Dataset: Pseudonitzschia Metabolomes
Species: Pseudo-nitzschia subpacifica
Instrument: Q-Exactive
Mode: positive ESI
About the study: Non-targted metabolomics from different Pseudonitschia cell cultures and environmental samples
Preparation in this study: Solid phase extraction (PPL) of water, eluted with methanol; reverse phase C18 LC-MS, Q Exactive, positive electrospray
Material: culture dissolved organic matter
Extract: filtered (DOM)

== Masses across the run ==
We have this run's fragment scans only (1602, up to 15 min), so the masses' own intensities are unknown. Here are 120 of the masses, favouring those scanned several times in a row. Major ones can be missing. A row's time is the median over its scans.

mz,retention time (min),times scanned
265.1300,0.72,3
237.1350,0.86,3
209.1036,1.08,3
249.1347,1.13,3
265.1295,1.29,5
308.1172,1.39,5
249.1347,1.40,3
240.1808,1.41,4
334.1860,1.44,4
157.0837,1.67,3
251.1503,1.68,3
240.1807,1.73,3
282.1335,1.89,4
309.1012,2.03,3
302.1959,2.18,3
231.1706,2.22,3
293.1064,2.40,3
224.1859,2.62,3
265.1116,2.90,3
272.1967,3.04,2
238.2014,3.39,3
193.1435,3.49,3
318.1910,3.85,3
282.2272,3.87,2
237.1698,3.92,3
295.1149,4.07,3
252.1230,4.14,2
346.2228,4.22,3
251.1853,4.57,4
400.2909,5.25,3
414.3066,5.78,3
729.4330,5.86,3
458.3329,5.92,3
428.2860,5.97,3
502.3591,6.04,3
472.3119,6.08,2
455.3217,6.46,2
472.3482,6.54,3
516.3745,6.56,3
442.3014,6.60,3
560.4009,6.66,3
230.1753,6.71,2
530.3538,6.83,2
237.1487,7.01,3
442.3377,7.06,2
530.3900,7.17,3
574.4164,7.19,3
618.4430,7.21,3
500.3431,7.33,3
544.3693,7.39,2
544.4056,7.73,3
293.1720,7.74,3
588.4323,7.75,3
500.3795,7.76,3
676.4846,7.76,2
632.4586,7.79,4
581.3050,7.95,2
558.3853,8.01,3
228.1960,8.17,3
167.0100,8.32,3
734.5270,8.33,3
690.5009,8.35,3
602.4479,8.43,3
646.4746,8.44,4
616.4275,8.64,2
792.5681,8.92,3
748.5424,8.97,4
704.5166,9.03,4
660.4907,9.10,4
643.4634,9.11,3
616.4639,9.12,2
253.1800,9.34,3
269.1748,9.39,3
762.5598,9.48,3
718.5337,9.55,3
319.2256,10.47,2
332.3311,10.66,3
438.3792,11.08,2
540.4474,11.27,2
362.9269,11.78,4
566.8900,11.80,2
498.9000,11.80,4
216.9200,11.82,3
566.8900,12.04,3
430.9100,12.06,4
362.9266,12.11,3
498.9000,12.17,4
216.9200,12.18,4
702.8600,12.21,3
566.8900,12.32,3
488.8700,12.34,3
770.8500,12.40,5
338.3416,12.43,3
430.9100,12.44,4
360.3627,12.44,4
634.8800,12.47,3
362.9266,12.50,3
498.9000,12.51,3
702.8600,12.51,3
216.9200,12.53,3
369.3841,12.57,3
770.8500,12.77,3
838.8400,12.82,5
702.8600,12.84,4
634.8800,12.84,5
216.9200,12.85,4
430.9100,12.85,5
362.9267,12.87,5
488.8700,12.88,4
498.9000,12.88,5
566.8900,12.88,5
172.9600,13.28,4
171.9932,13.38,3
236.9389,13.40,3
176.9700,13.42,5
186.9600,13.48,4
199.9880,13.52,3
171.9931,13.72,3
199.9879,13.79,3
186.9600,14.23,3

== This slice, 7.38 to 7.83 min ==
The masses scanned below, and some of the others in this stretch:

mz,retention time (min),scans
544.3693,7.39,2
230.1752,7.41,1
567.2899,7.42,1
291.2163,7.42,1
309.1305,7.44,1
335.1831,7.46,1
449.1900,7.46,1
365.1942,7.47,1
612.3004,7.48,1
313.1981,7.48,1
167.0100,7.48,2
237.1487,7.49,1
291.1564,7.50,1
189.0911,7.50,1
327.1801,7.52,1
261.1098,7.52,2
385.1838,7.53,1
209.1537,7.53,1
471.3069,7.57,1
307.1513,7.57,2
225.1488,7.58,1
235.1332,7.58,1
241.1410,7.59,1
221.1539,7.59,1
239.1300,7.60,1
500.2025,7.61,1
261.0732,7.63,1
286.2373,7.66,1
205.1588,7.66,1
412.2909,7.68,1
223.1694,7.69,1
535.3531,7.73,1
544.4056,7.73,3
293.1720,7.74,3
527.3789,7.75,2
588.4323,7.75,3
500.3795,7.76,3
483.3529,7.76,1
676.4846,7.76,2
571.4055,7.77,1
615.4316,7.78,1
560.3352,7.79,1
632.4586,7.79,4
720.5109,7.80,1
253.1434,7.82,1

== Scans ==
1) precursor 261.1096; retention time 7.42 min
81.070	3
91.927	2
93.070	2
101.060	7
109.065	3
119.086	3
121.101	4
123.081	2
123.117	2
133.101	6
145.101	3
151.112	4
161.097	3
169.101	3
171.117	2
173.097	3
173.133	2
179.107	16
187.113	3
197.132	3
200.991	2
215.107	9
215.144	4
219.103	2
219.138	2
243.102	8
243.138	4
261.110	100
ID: Assigned product ions: 179.107 C11H15O2+, 101.060 C5H9O2+. Tentative composition C13H18NaO4+.

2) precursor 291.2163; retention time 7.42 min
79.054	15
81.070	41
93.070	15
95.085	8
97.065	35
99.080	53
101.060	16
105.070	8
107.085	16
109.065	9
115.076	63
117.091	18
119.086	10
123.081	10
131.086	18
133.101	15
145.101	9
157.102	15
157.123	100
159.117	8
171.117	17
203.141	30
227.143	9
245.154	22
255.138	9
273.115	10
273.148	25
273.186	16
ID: Assigned ions: 157.123 C9H17O2+, 115.076 C6H11O2+, 99.080 C6H11O+. C15H31O5+; most likely C15H30O5 as [M+H]+. No structure assigned.

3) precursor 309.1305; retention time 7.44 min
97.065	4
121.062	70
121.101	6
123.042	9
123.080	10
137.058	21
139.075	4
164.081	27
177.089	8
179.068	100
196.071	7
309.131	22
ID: Tentative composition C14H22NaO6+. This ion alone may not settle the call.

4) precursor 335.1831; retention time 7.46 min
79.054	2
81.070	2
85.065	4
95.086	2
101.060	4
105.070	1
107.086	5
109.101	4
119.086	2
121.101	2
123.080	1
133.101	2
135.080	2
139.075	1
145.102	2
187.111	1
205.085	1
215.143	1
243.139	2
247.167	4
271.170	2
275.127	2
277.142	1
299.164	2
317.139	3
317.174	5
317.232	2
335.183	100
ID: Peaks explained: 109.101 C8H13+, 107.086 C8H11+. [M+Na]+ of C17H28O5; best candidate, uncertain: Arteether, CCOC1OC2OC3(C)CCC4C(C)CCC(C1C)C24OO3.
Chance of each structure for C17H28O5 [M+Na]+:
- Arteether, CCOC1OC2OC3(C)CCC4C(C)CCC(C1C)C24OO3: 0.57
- COCC1OC2OC3(C)CCC4C(C)CCC(C1C)C24OO3: 0.04
- not listed: 0.39

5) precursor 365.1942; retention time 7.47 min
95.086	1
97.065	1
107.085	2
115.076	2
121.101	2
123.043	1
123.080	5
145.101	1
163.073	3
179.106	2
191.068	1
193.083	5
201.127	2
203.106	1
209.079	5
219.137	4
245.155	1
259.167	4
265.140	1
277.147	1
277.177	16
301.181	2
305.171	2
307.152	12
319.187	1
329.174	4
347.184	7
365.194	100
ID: Fragments: 307.152 C15H24NaO5+, 277.177 C15H26NaO3+. Tentative composition C18H30NaO6+.

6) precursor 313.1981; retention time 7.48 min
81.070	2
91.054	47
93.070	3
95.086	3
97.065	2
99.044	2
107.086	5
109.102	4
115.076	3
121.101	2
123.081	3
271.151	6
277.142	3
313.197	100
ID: Elutes with scan 2, and the two masses fit one molecule, C15H30O5, as [M+H]+ there and [M+Na]+ here. Without that clue: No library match. Formula: undetermined. Losses from the precursor: C3H6 to 271.151. Low-mass fragments fit 115.076 C6H11O2+, 109.102 C8H13+, 107.086 C8H11+, 93.070 C7H9+, 91.054 C7H7+.

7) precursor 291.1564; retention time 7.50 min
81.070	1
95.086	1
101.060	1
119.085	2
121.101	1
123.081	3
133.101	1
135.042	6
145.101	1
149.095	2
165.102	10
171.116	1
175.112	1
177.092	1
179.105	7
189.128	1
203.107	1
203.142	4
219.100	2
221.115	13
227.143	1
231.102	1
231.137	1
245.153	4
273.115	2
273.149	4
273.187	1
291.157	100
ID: Assigned product ions: 221.115 C11H18NaO3+, 203.142 C12H20NaO+, 179.105 C9H16NaO2+, 135.042 C6H8NaO2+. Tentative composition C15H24NaO4+.

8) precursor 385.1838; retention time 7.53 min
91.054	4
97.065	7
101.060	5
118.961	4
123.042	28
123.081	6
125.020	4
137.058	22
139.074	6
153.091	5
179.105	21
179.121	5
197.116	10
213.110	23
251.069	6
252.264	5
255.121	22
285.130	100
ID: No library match. Formula candidates: C17H30NaO8+, score 0.54. Top candidate: [M+Na]+ of C17H30O8. If C17H30NaO8+: fragment formulas: 285.130 C12H22NaO6+, 213.110 C9H18NaO4+, 123.042 C5H8NaO2+.

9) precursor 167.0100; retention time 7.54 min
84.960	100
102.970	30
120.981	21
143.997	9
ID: Likely calcium adduct ion: CaC3H8N2O2Na+.

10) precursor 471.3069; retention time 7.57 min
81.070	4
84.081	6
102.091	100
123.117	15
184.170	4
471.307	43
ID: Fragments: 184.170 C11H22NO+, 123.117 C9H15+, 102.091 C5H12NO+, 84.081 C5H10N+. Tentative composition C24H43N2O7+.

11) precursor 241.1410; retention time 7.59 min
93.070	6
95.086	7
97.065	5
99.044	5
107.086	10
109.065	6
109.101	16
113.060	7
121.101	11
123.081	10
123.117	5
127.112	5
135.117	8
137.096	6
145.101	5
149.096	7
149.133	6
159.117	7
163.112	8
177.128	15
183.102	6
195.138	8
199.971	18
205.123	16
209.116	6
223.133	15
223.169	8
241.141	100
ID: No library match. Formula: undetermined. Losses from the precursor: CH4O to 209.116. Low-mass fragments fit 127.112 C8H15O+.

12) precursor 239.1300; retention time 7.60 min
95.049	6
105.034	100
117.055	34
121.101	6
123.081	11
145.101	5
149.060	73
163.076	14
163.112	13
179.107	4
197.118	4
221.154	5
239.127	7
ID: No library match. Formula: undetermined. Low-mass fragments fit 163.112 C11H15O+, 145.101 C11H13+, 121.101 C9H13+.

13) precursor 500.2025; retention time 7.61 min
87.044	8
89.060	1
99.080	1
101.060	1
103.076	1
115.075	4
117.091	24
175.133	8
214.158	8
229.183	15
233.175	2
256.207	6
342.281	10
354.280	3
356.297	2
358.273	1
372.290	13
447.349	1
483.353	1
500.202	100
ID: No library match. Formula: undetermined. Low-mass fragments fit 117.091 C6H13O2+, 115.075 C6H11O2+, 101.060 C5H9O2+, 87.044 C4H7O2+.

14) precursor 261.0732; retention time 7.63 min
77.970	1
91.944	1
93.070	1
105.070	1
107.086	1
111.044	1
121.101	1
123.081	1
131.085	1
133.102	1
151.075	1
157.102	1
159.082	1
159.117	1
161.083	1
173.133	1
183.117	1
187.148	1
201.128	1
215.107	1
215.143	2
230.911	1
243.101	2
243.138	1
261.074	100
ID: Tentative composition C12H14NaO5+. This scan alone may not settle the call.

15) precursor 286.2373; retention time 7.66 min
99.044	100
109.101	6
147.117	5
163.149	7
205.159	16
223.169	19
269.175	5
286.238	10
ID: Tentative composition C16H32NO3+. This scan alone may not settle the call.

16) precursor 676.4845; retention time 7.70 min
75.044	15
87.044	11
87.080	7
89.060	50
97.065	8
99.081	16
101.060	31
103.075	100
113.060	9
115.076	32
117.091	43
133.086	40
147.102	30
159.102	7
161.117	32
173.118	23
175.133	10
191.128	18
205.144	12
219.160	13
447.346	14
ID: Fragments: 133.086 C6H13O3+, 117.091 C6H13O2+, 103.075 C5H11O2+, 89.060 C4H9O2+. C32H70NO13+; most likely C32H66O13 as [M+NH4]+. No structure assigned.

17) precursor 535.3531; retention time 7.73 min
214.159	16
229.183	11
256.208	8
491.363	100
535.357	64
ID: Fragments: 491.363 C32H47N2O2+, 214.159 C15H20N+. Tentative composition C33H47N2O4+.

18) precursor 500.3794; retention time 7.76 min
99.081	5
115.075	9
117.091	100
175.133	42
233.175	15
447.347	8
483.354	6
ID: Fragments: 175.133 C9H19O3+, 117.091 C6H13O2+. [M+NH4]+ of C24H50O9, probably PPG (8), CC(O)COC(C)COC(C)COC(C)COC(C)COC(C)COC(C)COC(C)CO. Likely class: Organooxygen compounds.
Chance of each structure for C24H50O9 [M+NH4]+:
- PPG (8), CC(O)COC(C)COC(C)COC(C)COC(C)COC(C)COC(C)COC(C)CO: 0.77
- OCCCOCCCOCCCOCCCOCCCOCCCOCCCOCCCO: 0.05
- CC(O)COC(C)COC(C)COC(C)COCC(C)OCC(C)OCC(C)OCC(C)O: 0.04
- not listed: 0.14

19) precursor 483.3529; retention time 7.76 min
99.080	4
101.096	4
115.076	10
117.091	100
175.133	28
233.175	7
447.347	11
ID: Elutes with scan 18, and together they fit one molecule, C24H50O9, as [M+NH4]+ there and [M+H]+ here. Fragments: 175.133 C9H19O3+, 117.091 C6H13O2+, 115.076 C6H11O2+. [M+H]+ of C24H50O9; best candidate, uncertain: PPG (8), CC(O)COC(C)COC(C)COC(C)COC(C)COC(C)COC(C)COC(C)CO. Likely class: Organooxygen compounds.
Chance of each structure for C24H50O9 [M+H]+:
- PPG (8), CC(O)COC(C)COC(C)COC(C)COC(C)COC(C)COC(C)COC(C)CO: 0.63
- CC(O)COC(C)COC(C)COC(C)COCC(C)OCC(C)OCC(C)OCC(C)O: 0.06
- OCCCOCCCOCCCOCCCOCCCOCCCOCCCOCCCO: 0.06
- not listed: 0.25

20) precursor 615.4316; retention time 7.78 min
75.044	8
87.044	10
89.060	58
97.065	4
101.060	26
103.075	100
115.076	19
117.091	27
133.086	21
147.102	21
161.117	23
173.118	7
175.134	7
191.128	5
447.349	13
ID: Assigned product ions: 103.075 C5H11O2+, 89.060 C4H9O2+. C30H63O12+; most likely C30H62O12 as [M+H]+. No structure assigned. Likely class: Organooxygen compounds.

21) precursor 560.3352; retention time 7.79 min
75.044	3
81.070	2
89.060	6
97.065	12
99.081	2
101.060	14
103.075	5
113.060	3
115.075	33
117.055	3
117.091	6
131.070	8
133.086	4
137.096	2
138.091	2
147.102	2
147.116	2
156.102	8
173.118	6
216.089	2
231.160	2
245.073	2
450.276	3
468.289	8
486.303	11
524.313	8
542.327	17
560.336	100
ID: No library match. Formula candidates: C28H51NO8P+, score 0.63. Top candidate: [M+H]+ of C28H50NO8P. If C28H51NO8P+: fragments: 542.327 C28H49NO7P+, 115.075 C6H11O2+, 101.060 C5H9O2+, 97.065 C6H9O+. Losses from the precursor: 2 H2O to 524.313.

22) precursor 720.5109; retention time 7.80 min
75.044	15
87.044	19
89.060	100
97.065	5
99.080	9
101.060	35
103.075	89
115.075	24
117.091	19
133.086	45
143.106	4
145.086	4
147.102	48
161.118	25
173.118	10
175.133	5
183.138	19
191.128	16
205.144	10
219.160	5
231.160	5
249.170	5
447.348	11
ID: Assigned product ions: 147.102 C7H15O3+, 103.075 C5H11O2+, 89.060 C4H9O2+. Tentative composition C34H74NO14+.

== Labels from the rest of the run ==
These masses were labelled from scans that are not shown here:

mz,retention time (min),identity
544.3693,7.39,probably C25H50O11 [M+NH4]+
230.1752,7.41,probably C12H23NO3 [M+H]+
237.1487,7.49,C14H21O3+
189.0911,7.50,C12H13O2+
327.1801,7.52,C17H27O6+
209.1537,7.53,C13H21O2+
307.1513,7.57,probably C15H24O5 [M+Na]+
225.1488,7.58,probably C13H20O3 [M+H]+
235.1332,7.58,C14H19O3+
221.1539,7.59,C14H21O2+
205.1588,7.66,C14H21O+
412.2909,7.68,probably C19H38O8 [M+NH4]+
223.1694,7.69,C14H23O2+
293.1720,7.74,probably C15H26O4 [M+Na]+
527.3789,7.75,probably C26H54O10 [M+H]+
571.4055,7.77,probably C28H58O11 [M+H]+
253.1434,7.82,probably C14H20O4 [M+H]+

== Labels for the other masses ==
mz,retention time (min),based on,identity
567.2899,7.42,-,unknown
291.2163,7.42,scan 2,probably C15H30O5 [M+H]+
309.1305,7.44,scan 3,tentatively C14H22NaO6+
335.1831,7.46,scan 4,"tentatively Arteether, C17H28O5 [M+Na]+"
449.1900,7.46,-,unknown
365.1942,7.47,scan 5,tentatively C18H30NaO6+
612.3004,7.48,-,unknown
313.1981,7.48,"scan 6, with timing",probably [M+Na]+ of the molecule that gives 291.2163 (C15H30O5)
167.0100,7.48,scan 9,probably a calcium adduct ion
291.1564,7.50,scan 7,tentatively C15H24NaO4+
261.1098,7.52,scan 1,tentatively C13H18NaO4+
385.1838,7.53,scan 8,unknown
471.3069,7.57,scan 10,tentatively C24H43N2O7+
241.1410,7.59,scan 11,unknown
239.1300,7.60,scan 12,unknown
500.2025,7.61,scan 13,unknown
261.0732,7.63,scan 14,tentatively C12H14NaO5+
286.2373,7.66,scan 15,tentatively C16H32NO3+
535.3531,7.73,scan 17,tentatively C33H47N2O4+
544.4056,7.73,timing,probably [M+NH4]+ of the molecule that gives 527.3789 (C26H54O10)
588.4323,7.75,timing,probably [M+NH4]+ of the molecule that gives 571.4055 (C28H58O11)
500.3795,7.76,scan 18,"likely PPG (8), C24H50O9 [M+NH4]+, usually a lab contaminant"
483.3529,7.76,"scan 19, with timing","probably [M+H]+ of the molecule that gives 500.3795 (likely PPG (8)), usually a lab contaminant"
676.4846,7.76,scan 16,"probably C32H66O13 [M+NH4]+, in a PEG-type series, so probably a contaminant"
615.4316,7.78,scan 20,probably C30H62O12 [M+H]+
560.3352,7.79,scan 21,unknown
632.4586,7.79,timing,probably [M+NH4]+ of the molecule that gives 615.4316 (C30H62O12)
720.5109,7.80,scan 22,"tentatively C34H74NO14+, in a PEG-type series, so probably a contaminant"

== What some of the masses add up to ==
- At 7.42 min, 2 masses probably come from one molecule, C15H30O5: 291.2163 [M+H]+ and 313.1981 [M+Na]+.
- At 7.75 min, 2 masses probably come from one molecule, C26H54O10: 527.3789 [M+H]+ and 544.4056 [M+NH4]+.
- At 7.76 min, 2 masses probably come from one molecule, likely PPG (8) (C24H50O9), usually a lab contaminant: 500.3795 [M+NH4]+ and 483.3529 [M+H]+.
- At 7.77 min, 2 masses probably come from one molecule, C28H58O11: 571.4055 [M+H]+ and 588.4323 [M+NH4]+.
- At 7.78 min, 2 masses probably come from one molecule, C30H62O12: 615.4316 [M+H]+ and 632.4586 [M+NH4]+.